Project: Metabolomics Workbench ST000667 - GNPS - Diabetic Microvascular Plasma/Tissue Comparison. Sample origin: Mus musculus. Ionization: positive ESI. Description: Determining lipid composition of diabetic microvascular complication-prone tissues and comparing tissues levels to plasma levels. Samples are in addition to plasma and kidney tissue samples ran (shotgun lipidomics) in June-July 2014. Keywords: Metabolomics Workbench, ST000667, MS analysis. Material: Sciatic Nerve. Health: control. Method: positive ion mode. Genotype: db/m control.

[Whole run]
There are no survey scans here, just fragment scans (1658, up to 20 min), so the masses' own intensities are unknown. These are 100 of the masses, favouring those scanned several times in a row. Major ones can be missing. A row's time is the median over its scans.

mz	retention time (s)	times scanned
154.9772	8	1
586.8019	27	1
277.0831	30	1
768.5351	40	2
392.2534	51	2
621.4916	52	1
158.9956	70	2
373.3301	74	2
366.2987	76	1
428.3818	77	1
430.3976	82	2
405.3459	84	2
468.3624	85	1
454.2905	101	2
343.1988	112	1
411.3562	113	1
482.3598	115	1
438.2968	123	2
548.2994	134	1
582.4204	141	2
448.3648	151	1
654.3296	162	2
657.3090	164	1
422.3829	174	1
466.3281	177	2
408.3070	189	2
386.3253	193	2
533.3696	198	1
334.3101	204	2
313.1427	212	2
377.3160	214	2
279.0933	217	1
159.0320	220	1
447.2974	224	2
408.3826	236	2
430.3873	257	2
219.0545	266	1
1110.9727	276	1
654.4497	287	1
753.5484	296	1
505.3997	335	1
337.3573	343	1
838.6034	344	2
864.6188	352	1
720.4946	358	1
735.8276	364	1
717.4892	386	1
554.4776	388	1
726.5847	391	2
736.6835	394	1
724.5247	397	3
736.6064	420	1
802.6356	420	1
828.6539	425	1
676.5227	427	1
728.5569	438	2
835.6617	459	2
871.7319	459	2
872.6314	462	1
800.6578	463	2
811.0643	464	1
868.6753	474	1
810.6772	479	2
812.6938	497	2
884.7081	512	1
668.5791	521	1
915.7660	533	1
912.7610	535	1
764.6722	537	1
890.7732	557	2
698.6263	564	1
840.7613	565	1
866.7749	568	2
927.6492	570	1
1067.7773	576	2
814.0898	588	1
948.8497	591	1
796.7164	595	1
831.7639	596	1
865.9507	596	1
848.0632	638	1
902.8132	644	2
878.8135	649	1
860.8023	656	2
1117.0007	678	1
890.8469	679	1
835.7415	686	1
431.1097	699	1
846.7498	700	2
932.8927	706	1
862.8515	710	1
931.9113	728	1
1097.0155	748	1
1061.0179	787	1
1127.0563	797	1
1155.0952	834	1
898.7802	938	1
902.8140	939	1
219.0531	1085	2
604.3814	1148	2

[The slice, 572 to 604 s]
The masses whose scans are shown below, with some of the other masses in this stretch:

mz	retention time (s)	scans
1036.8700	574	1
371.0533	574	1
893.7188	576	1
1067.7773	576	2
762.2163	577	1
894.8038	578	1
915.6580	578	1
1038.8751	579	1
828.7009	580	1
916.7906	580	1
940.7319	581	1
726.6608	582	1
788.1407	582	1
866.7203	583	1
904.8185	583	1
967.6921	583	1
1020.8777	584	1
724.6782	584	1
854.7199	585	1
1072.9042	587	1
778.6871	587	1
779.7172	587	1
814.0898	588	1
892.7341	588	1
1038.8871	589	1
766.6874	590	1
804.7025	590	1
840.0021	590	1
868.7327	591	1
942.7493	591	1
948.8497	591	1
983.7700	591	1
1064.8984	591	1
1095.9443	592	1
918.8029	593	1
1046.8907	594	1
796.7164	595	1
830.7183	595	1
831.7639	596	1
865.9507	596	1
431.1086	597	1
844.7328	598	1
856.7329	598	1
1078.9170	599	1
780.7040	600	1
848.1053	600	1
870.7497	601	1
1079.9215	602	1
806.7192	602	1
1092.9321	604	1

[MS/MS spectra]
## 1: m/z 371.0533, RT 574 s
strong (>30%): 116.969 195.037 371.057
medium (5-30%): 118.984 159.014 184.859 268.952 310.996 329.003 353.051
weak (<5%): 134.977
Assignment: Reads as metal adduct ion.

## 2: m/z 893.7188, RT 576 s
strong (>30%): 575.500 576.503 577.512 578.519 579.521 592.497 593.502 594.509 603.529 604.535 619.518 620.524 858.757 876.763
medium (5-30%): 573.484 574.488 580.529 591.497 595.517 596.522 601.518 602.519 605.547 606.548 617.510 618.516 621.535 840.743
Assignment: Composition C55H98NaO7+; not identified further. This ion alone may not settle the call.

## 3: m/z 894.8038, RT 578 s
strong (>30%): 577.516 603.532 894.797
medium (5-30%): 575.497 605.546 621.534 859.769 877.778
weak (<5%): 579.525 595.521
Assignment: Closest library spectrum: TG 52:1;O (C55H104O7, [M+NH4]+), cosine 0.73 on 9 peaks; too weak to name it. No formula scored well. Mass differences fit NH3 to 877.778, H2O + NH3 to 859.769.

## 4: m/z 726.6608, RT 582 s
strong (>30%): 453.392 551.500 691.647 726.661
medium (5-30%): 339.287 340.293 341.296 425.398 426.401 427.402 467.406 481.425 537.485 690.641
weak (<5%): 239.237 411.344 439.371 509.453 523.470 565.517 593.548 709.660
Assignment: Ion formula probably C44H88NO6+. A better scan would help confirm this.
Assigned peaks: 726.661 = C44H88NO6+ precursor; 690.641 = C44H84NO4+ loss of 2 H2O; 551.500 = C35H67O4+; 537.485 = C34H65O4+; 481.425 = C30H57O4+; 453.392 = C28H53O4+; 425.398 = C27H53O3+; 339.287 = C21H39O3+

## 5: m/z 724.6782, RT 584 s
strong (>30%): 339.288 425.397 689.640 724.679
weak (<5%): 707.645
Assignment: Composition C45H90NO5+; not identified further.

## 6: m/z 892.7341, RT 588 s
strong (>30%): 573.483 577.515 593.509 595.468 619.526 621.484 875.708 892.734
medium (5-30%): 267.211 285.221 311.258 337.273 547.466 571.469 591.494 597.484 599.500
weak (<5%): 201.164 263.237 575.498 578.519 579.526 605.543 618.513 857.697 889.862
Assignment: triacylglycerol; TG 54:8; C57H94O6; [M+NH4]+. Sum composition; the individual chains are not resolved.
Assigned peaks: 892.734 = C57H98NO6+ precursor; 875.708 = C57H95O6+ loss of NH3; 857.697 = C57H93O5+ loss of H2O + NH3; 621.484 = C41H65O4+; 619.526 = C39H71O5+; 599.500 = C39H67O4+; 595.468 = C39H63O4+; 577.515 = C37H69O4+; 571.469 = C37H63O4+; 337.273 = C21H37O3+; 311.258 = C19H35O3+; 285.221 = C20H29O+; 267.211 = C20H27+; 201.164 = C15H21+

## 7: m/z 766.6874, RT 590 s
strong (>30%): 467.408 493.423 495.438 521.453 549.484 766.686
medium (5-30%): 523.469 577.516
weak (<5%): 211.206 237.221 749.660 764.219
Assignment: Lipid: TG 44:1 (C47H88O6, [M+NH4]+). Only the total of carbons and double bonds is known.
Assigned peaks: 766.686 = C47H92NO6+ precursor; 577.516 = C37H69O4+; 549.484 = C35H65O4+; 523.469 = C33H63O4+; 495.438 = C31H59O4+; 493.423 = C31H57O4+; 467.408 = C29H55O4+

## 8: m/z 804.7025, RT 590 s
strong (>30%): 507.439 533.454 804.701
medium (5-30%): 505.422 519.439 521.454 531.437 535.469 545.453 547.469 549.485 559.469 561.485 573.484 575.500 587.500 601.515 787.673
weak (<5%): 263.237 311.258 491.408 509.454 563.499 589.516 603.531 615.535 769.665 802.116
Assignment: The ion is best explained as C50H94NO6+.
Assigned peaks: 804.701 = C50H94NO6+ precursor; 603.531 = C39H71O4+; 589.516 = C38H69O4+; 587.500 = C38H67O4+; 575.500 = C37H67O4+; 573.484 = C37H65O4+; 561.485 = C36H65O4+; 559.469 = C36H63O4+; 549.485 = C35H65O4+; 547.469 = C35H63O4+; 545.453 = C35H61O4+; 535.469 = C34H63O4+; 533.454 = C34H61O4+; 531.437 = C34H59O4+; 521.454 = C33H61O4+; 519.439 = C33H59O4+; 509.454 = C32H61O4+; 507.439 = C32H59O4+; 505.422 = C32H57O4+; 311.258 = C19H35O3+; 263.237 = C18H31O+

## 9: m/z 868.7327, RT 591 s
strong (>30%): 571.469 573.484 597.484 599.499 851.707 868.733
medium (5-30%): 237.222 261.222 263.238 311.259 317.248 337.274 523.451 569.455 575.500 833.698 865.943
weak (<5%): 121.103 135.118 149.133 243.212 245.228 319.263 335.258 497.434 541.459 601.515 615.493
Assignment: [M+NH4]+ of TG 52:6, C55H94O6 (rule-based lipid annotation).
Assigned peaks: 868.733 = C55H98NO6+ precursor; 851.707 = C55H95O6+ loss of NH3; 833.698 = C55H93O5+ loss of H2O + NH3; 601.515 = C39H69O4+; 599.499 = C39H67O4+; 597.484 = C39H65O4+; 575.500 = C37H67O4+; 573.484 = C37H65O4+; 571.469 = C37H63O4+; 569.455 = C37H61O4+; 523.451 = C36H59O2+; 337.274 = C21H37O3+; 317.248 = C21H33O2+; 311.259 = C19H35O3+; 263.238 = C18H31O+; 261.222 = C18H29O+; 243.212 = C18H27+; 237.222 = C16H29O+

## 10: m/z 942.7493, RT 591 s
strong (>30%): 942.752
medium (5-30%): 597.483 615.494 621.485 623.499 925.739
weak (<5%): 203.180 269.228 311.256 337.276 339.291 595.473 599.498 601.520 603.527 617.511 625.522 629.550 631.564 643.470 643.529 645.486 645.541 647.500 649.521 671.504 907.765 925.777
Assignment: Level 3: TG 58:11 | C61H96O6 | [M+NH4]+.
Assigned peaks: 942.752 = C61H100NO6+ precursor; 671.504 = C45H67O4+; 649.521 = C43H69O4+; 647.500 = C43H67O4+; 645.541 = C41H73O5+; 645.486 = C43H65O4+; 643.529 = C41H71O5+; 643.470 = C43H63O4+; 631.564 = C41H75O4+; 629.550 = C41H73O4+; 623.499 = C41H67O4+; 621.485 = C41H65O4+; 617.511 = C39H69O5+; 601.520 = C39H69O4+; 595.473 = C39H63O4+; 339.291 = C21H39O3+; 311.256 = C19H35O3+; 269.228 = C20H29+; 203.180 = C15H23+

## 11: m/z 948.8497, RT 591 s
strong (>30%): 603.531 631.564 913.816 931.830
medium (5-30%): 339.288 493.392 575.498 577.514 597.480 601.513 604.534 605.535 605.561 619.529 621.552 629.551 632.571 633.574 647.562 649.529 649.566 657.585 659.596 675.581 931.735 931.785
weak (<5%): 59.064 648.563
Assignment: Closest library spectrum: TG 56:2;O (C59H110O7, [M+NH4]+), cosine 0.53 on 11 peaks; too weak to name it. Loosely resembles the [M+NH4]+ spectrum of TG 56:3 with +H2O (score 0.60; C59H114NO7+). No formula scored well. Mass differences fit NH3 to 931.830, H2O + NH3 to 913.816.

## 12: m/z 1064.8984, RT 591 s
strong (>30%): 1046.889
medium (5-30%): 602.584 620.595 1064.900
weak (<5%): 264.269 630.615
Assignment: C64H122NO10+; most likely C64H121NO10 as [M+H]+. No structure assigned. Likely class: Sphingolipids.
Assigned peaks: 1064.900 = C64H122NO10+ precursor; 1046.889 = C64H120NO9+ loss of H2O; 620.595 = C40H78NO3+; 602.584 = C40H76NO2+
Structure candidates for C64H121NO10 [M+H]+, most likely first: CCCCCCC=CCCCCCCCCCC(=O)OC1C(OCC(NC(=O)C(O)CCCCCCCCCCCCCCCCCCCC)C(O)C=CCCCCCCCCCCCCC)OC(CO)C(O)C1O: 0.29; none of these: 0.71

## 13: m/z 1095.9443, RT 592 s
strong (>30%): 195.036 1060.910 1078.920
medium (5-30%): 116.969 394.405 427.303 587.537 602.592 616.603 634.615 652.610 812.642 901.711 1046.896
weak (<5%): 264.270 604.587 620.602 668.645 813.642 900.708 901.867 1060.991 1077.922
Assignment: Ion formula probably C65H127N2O10+.
Assigned peaks: 1078.920 = C65H124NO10+ loss of NH3; 1060.910 = C65H122NO9+ loss of H2O + NH3; 1046.896 = C64H120NO9+; 901.867 = C58H113N2O4+; 813.642 = C47H89O10+; 634.615 = C41H80NO3+; 616.603 = C41H78NO2+; 394.405 = C26H52NO+
Structure candidates for C65H123NO10 [M+NH4]+, most likely first: CCCCCCCCCCCCCCCC=CC(O)C(COC1OC(CO)C(O)C(O)C1O)NC(=O)CCCCCCCCCC=CCCCCCCCCCCCCCOC(=O)CCCCCCCCCCCCC: 0.05; CCCCCCCCCCCCCC=CC(O)C(COC1OC(CO)C(O)C(O)C1O)NC(=O)CCCCCCCCCCC=CCCCCCCCCCCCCCCOC(=O)CCCCCCCCCCCCC: 0.04; CCCCCCCCCCC=CC(O)C(COC1OC(CO)C(O)C(O)C1O)NC(=O)CCCCCCCCCCCCCC=CCCCCCCCCCCCCCCOC(=O)CCCCCCCCCCCCC: 0.03; none of these: 0.88

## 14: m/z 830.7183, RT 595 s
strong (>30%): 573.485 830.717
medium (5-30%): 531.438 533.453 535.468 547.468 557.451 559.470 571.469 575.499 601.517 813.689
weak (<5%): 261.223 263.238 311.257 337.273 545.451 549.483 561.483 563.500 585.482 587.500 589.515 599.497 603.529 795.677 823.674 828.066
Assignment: Formula only (level 4): ion C52H96NO6+; adduct uncertain.
Assigned peaks: 830.717 = C52H96NO6+ precursor; 601.517 = C39H69O4+; 589.515 = C38H69O4+; 587.500 = C38H67O4+; 573.485 = C37H65O4+; 571.469 = C37H63O4+; 563.500 = C36H67O4+; 559.470 = C36H63O4+; 533.453 = C34H61O4+; 531.438 = C34H59O4+; 337.273 = C21H37O3+; 311.257 = C19H35O3+

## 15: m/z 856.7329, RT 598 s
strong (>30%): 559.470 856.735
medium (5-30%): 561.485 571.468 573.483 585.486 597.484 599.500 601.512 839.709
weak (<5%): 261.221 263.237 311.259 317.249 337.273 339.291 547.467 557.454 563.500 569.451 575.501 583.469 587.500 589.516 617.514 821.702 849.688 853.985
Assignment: [M+NH4]+ of TG 51:5, C54H94O6 (rule-based lipid annotation). Only the total of carbons and double bonds is known.
Assigned peaks: 856.735 = C54H98NO6+ precursor; 839.709 = C54H95O6+ loss of NH3; 821.702 = C54H93O5+ loss of H2O + NH3; 599.500 = C39H67O4+; 597.484 = C39H65O4+; 589.516 = C38H69O4+; 587.500 = C38H67O4+; 585.486 = C38H65O4+; 583.469 = C38H63O4+; 575.501 = C37H67O4+; 571.468 = C37H63O4+; 563.500 = C36H67O4+; 561.485 = C36H65O4+; 559.470 = C36H63O4+; 557.454 = C36H61O4+; 337.273 = C21H37O3+; 261.221 = C18H29O+

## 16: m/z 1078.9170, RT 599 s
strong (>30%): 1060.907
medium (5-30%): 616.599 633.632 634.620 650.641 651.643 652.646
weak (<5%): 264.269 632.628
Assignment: C65H124NO10+; most likely C65H123NO10 as [M+H]+. No structure assigned. Likely class: Sphingolipids.
Assigned peaks: 1060.907 = C65H122NO9+ loss of H2O; 651.643 = C46H83O+; 650.641 = C42H84NO3+; 616.599 = C41H78NO2+
Structure candidates for C65H123NO10 [M+H]+, most likely first: CCCCCCC=CCCCCCCCCCC(=O)OC1C(OCC(NC(=O)C(O)CCCCCCCCCCCCCCCCCCCCCC)C(O)C=CCCCCCCCCCCCC)OC(CO)C(O)C1O: 0.23; CCCCCCCCC=CCCCCCCCC(=O)OC1C(OCC(NC(=O)C(O)CCCCCCCCCCCCCCCCCCCCC)C(O)C=CCCCCCCCCCCCCC)OC(CO)C(O)C1O (in silico): 0.03; none of these: 0.74

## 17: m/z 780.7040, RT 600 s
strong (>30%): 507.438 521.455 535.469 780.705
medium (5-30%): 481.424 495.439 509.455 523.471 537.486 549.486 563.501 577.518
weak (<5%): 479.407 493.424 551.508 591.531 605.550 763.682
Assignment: triacylglycerol; TG 45:1; C48H90O6; [M+NH4]+.
Assigned peaks: 780.705 = C48H94NO6+ precursor; 605.550 = C39H73O4+; 577.518 = C37H69O4+; 563.501 = C36H67O4+; 549.486 = C35H65O4+; 537.486 = C34H65O4+; 535.469 = C34H63O4+; 523.471 = C33H63O4+; 521.455 = C33H61O4+; 509.455 = C32H61O4+; 507.438 = C32H59O4+; 495.439 = C31H59O4+; 493.424 = C31H57O4+; 481.424 = C30H57O4+; 479.407 = C30H55O4+

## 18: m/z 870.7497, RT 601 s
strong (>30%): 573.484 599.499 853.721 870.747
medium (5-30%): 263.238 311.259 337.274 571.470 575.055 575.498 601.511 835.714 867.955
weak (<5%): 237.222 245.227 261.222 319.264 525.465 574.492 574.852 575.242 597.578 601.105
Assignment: [M+NH4]+ of TG 52:5, C55H96O6 (rule-based lipid annotation).
Assigned peaks: 870.747 = C55H100NO6+ precursor; 835.714 = C55H95O5+ loss of H2O + NH3; 571.470 = C37H63O4+; 337.274 = C21H37O3+; 311.259 = C19H35O3+; 263.238 = C18H31O+; 237.222 = C16H29O+

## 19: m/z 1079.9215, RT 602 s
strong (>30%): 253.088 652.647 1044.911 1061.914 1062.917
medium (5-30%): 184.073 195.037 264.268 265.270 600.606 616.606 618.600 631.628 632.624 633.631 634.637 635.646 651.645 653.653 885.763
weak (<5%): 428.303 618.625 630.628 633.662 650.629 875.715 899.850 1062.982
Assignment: [M+H]+ of C65H123NO10; a weak lead is CCCCCCCCC=CCCCCCCCCCCCCC(O)C(=O)NC(COC1OC(CO)C(O)C(O)C1OC(=O)CCCCCCCCCCCCCCCCC)C(O)C=CCCCCCCCCCCCC or something close to it. Likely class: Sphingolipids. What was isolated is the M+1 isotope of that ion.

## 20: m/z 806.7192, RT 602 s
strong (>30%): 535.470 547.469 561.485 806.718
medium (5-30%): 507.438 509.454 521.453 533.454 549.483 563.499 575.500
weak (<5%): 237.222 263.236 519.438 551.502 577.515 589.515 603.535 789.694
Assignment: [M+NH4]+ of TG 47:2, C50H92O6 (rule-based lipid annotation).
Assigned peaks: 806.718 = C50H96NO6+ precursor; 789.694 = C50H93O6+ loss of NH3; 575.500 = C37H67O4+; 561.485 = C36H65O4+; 551.502 = C35H67O4+; 547.469 = C35H63O4+; 535.470 = C34H63O4+; 533.454 = C34H61O4+; 521.453 = C33H61O4+; 519.438 = C33H59O4+; 509.454 = C32H61O4+; 507.438 = C32H59O4+

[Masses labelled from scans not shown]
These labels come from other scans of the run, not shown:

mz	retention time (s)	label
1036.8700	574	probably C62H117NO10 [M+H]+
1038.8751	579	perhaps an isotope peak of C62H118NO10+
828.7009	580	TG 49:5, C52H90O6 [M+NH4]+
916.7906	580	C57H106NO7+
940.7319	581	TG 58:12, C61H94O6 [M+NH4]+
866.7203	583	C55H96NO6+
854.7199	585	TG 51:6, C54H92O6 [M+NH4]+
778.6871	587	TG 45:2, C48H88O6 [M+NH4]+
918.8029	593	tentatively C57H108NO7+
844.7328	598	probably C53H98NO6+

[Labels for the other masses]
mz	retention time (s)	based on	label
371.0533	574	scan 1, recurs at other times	probably a metal adduct ion (perhaps background, or a peak's tail)
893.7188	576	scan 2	probably C55H98NaO7+
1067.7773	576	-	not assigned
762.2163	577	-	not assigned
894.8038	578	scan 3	not assigned
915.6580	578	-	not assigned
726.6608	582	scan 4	tentatively C44H88NO6+
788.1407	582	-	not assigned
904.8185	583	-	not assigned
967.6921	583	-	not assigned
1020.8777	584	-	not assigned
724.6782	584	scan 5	probably C45H90NO5+
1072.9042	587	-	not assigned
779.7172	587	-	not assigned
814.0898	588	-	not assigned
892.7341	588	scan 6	TG 54:8, C57H94O6 [M+NH4]+
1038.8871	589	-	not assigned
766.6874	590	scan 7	TG 44:1, C47H88O6 [M+NH4]+
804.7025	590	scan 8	C50H94NO6+
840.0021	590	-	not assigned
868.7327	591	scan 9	TG 52:6, C55H94O6 [M+NH4]+
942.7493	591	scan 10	TG 58:11, C61H96O6 [M+NH4]+
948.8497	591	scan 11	not assigned
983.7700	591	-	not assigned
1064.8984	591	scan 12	probably C64H121NO10 [M+H]+
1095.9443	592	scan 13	tentatively C65H127N2O10+
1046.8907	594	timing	probably [M+H-H2O]+ of the molecule that gives 1064.8984 (C64H121NO10)
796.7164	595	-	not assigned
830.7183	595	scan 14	C52H96NO6+
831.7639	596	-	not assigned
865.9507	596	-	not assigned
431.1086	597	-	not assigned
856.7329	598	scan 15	TG 51:5, C54H94O6 [M+NH4]+
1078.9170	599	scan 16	probably C65H123NO10 [M+H]+
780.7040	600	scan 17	TG 45:1, C48H90O6 [M+NH4]+
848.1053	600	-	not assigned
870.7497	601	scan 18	TG 52:5, C55H96O6 [M+NH4]+
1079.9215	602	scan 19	perhaps an isotope peak of C65H124NO10+
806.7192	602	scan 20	TG 47:2, C50H92O6 [M+NH4]+
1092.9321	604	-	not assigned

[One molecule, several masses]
- At 591 s, 2 masses probably come from one molecule, C64H121NO10: 1064.8984 [M+H]+ and 1046.8907 [M+H-H2O]+.